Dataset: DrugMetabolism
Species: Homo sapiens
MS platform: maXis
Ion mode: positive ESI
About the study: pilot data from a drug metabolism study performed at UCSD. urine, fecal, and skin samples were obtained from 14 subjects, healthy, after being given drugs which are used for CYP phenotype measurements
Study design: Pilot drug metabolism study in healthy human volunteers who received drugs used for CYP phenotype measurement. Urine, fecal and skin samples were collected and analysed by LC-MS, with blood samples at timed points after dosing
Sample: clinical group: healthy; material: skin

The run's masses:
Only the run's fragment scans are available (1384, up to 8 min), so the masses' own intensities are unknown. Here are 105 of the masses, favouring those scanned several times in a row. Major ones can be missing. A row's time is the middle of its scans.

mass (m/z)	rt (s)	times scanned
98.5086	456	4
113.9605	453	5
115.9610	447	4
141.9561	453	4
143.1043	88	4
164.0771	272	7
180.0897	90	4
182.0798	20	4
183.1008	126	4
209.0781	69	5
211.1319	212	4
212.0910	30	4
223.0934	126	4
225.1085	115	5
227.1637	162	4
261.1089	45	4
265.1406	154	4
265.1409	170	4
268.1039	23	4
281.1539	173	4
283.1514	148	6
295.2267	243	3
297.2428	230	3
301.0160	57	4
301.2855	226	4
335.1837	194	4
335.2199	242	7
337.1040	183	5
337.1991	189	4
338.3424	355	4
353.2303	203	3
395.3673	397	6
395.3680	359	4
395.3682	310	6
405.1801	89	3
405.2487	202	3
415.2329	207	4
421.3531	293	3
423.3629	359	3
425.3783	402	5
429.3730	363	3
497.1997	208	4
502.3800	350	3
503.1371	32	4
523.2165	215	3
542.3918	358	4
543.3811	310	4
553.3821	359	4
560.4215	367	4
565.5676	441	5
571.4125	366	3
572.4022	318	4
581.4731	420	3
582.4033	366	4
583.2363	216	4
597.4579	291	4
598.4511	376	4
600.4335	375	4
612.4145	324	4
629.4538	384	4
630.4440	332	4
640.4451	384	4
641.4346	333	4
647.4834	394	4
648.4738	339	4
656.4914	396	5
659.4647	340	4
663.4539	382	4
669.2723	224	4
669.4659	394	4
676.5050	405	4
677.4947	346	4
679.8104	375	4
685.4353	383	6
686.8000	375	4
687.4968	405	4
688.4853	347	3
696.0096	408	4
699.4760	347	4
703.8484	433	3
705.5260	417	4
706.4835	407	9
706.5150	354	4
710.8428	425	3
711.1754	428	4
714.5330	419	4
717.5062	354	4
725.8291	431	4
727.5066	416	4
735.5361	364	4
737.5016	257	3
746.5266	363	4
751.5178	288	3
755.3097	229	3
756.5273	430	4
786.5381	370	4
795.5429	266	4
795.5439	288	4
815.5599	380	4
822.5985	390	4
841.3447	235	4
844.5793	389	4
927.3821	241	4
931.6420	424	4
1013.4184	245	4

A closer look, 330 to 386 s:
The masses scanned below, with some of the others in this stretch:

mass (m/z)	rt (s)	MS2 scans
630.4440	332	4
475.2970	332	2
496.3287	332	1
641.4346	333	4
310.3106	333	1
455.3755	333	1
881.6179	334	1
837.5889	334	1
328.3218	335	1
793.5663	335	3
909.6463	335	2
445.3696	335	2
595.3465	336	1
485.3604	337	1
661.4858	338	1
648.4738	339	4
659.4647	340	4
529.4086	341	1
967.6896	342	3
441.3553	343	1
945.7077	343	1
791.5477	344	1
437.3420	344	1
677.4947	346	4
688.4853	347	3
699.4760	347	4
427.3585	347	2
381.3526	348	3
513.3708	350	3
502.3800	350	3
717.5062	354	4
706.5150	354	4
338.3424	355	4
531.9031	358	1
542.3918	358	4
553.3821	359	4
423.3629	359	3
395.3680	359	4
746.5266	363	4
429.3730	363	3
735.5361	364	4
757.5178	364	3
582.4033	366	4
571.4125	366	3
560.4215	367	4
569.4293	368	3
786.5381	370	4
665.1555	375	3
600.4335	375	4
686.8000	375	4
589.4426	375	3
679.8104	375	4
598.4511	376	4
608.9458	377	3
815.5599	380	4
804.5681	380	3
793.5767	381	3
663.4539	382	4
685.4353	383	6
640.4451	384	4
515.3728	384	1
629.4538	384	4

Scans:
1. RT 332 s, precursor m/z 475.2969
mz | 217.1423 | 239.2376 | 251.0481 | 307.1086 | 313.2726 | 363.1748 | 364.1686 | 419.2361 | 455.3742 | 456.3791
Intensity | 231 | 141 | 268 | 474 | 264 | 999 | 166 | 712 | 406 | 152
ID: Tentative composition C28H44O4P+.

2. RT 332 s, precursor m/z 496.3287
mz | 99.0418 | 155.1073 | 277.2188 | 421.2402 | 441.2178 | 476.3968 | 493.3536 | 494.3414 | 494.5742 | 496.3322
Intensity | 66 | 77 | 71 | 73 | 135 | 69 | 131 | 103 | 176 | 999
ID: Low-mass fragments fit 155.1073 C9H15O2+. No confident formula. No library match.

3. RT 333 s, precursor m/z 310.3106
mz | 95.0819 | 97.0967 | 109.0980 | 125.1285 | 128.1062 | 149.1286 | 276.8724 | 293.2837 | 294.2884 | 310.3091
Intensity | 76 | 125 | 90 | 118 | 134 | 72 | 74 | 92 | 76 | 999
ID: Tentatively the lipid FA 20:1 amide (C20H39NO, [M+H]+).

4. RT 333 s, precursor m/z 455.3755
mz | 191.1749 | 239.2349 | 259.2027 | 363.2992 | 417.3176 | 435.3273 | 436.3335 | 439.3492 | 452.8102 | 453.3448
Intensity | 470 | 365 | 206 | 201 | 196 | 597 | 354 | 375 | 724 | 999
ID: No confident formula. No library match.

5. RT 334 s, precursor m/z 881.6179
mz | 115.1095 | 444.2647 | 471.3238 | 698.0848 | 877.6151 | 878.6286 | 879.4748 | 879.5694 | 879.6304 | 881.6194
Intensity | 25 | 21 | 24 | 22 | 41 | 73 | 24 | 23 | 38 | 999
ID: Tentative composition C44H90NaO15+. Another ion of the same compound would help confirm this.

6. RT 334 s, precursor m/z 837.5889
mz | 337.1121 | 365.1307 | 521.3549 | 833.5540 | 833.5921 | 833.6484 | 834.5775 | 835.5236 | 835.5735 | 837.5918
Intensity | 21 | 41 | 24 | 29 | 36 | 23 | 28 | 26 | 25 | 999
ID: Tentative composition C42H86NaO14+. Another ion of the same compound would help confirm this.

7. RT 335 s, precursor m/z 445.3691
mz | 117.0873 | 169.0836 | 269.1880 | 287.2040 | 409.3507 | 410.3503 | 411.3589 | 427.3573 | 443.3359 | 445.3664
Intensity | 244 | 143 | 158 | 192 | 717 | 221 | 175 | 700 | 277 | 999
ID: Tentative composition C29H49O3+.

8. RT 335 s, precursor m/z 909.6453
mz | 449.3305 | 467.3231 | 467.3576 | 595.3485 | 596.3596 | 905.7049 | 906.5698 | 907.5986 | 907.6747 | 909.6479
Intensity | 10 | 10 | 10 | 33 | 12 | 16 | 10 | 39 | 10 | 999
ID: Tentative composition C46H94NaO15+. Another ion of the same compound would help confirm this.

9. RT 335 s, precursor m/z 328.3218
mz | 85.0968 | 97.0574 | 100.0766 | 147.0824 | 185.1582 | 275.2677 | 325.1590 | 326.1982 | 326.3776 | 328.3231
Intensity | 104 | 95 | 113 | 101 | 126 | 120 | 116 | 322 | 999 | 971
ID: Tentative composition C20H42NO2+. Some main peaks are unassigned, so the spectrum may be mixed.

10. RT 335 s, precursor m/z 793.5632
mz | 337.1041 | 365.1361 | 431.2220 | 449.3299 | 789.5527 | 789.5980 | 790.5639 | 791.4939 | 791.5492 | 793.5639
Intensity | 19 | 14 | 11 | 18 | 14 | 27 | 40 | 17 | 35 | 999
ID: Tentative composition C44H83NaO8P+. Another ion of the same compound would help confirm this.

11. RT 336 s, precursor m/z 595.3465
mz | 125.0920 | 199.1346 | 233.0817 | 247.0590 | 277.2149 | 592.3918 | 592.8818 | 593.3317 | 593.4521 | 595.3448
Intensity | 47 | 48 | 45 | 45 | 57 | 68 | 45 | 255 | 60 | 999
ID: Tentative composition C30H52NaO10+. Another ion of the same compound would help confirm this.

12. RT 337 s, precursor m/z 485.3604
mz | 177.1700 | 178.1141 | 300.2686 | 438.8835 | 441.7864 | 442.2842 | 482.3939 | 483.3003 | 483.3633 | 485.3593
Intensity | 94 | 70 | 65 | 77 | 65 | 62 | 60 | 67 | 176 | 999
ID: Tentative composition C29H50NaO4+. Another ion of the same compound would help confirm this.

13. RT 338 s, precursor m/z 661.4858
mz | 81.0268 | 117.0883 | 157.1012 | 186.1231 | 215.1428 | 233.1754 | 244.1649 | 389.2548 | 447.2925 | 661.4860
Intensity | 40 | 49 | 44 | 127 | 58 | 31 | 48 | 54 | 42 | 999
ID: Likely formula C34H70O10 ([M+Na]+, ion C34H70NaO10+). Class: Organooxygen compounds. Another ion of the same compound would help confirm this.
Fragment ions: 157.1012 = C12H13+; 215.1428 = C15H19O+; 233.1754 = C12H25O4+; 447.2925 = C21H44NaO8+; 661.4860 = C34H70NaO10+ (precursor)

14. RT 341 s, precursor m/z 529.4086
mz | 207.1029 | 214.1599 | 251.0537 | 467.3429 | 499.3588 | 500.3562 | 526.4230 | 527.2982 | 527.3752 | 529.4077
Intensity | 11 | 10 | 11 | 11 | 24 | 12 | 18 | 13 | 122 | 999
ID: Composition C28H58NaO7+; not identified further. Another ion of the same compound would help confirm this.

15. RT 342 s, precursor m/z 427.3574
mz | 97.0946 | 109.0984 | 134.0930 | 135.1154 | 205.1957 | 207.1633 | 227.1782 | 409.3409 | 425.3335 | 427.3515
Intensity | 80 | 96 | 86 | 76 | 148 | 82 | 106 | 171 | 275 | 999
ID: Tentative composition C29H47O2+.

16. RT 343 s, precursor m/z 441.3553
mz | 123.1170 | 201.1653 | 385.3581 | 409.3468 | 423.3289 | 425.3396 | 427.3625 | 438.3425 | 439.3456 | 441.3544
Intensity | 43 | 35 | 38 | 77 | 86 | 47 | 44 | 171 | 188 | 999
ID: Low-mass fragments fit 123.1170 C9H15+. No confident formula. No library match.

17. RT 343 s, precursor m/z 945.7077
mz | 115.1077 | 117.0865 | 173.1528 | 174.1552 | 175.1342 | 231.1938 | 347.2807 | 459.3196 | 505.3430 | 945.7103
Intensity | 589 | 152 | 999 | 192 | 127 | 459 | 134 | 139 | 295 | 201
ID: Tentative composition C49H101O16+.
Fragment ions: 173.1528 = C10H21O2+; 231.1938 = C13H27O3+; 347.2807 = C19H39O5+; 459.3196 = C32H43O2+; 505.3430 = C37H45O+; 945.7103 = C49H101O16+ (precursor)
Possible structures for C49H100O16 [M+H]+ (probability): 0.11 CCCCOC(C)COC(C)COC(C)COC(C)COC(C)COC(C)COC(C)COC(C)COC(C)COC(C)COC(C)COC(C)COC(C)COC(C)COC(C)CO; 0.07 CCCCOCC(C)OCC(C)OCC(C)OCC(C)OCC(C)OCC(C)OCC(C)OCC(C)OCC(C)OCC(C)OCC(C)OCC(C)OCC(C)OCC(C)OCC(C)O (in silico); 0.06 CC(C)COC(C)COC(C)COC(C)COC(C)COC(C)COC(C)COC(C)COC(C)COC(C)COC(C)COC(C)COC(C)COC(C)COC(C)COC(C)CO; 0.76 something else

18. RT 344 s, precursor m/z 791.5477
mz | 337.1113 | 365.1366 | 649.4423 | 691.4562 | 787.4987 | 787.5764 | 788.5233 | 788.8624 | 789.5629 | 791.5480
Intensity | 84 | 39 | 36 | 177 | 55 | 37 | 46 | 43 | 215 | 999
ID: Tentative composition C44H81NaO8P+. Another ion of the same compound would help confirm this.

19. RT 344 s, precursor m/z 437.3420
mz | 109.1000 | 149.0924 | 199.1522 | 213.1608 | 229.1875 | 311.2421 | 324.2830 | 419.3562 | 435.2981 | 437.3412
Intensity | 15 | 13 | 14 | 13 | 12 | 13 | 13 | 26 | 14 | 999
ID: Tentative composition C30H45O2+. A better scan would help confirm this.

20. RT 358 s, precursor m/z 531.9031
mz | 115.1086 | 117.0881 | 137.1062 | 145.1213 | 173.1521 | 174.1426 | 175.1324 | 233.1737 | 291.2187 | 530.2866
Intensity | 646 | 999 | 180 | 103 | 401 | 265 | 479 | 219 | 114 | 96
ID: No confident formula. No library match.

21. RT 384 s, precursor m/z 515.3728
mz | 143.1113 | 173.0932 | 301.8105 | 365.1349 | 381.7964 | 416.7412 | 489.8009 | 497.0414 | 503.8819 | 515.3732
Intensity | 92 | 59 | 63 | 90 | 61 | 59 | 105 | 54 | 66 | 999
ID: Tentative composition C30H52NaO5+. Another ion of the same compound would help confirm this.

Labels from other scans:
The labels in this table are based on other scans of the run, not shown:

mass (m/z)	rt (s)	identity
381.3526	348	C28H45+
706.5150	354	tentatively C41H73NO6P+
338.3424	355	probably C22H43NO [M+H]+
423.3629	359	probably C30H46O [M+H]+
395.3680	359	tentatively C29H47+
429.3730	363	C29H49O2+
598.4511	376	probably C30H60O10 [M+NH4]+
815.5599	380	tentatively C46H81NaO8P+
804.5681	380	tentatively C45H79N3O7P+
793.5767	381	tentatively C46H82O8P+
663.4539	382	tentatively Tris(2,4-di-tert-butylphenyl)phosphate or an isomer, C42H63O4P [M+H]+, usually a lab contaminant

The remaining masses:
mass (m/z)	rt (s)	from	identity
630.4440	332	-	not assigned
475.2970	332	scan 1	tentatively C28H44O4P+
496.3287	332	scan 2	not assigned
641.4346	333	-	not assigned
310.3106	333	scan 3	tentatively FA 20:1 amide, C20H39NO [M+H]+
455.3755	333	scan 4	not assigned
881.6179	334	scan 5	tentatively C44H90NaO15+
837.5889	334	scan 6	tentatively C42H86NaO14+
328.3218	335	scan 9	tentatively C20H42NO2+ (the spectrum may be mixed)
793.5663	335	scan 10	tentatively C44H83NaO8P+
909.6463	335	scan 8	tentatively C46H94NaO15+
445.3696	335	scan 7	tentatively C29H49O3+
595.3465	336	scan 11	tentatively C30H52NaO10+
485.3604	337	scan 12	tentatively C29H50NaO4+
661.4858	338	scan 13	probably C34H70O10 [M+Na]+
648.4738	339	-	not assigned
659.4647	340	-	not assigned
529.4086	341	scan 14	probably C28H58NaO7+
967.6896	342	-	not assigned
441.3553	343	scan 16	not assigned
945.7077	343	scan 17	tentatively C49H101O16+
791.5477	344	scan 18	tentatively C44H81NaO8P+
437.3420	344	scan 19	tentatively C30H45O2+
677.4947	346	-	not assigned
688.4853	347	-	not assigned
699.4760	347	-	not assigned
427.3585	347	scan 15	tentatively C29H47O2+
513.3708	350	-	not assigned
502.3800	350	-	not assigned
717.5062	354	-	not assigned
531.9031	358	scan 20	not assigned
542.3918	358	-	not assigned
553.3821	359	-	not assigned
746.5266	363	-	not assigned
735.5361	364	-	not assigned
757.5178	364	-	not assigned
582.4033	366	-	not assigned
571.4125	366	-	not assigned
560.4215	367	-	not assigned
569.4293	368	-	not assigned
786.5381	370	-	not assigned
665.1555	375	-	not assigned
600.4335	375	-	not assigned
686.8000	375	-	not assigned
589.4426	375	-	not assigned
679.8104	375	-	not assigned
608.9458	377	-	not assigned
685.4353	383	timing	probably [M+Na]+ of the molecule that gives 663.4539 (tentatively Tris(2,4-di-tert-butylphenyl)phosphate or an isomer), usually a lab contaminant
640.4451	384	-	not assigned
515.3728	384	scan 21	tentatively C30H52NaO5+
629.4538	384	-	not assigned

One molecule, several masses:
- At 382 s, 2 masses probably come from one molecule, tentatively Tris(2,4-di-tert-butylphenyl)phosphate or an isomer (C42H63O4P), usually a lab contaminant: 663.4539 [M+H]+ and 685.4353 [M+Na]+.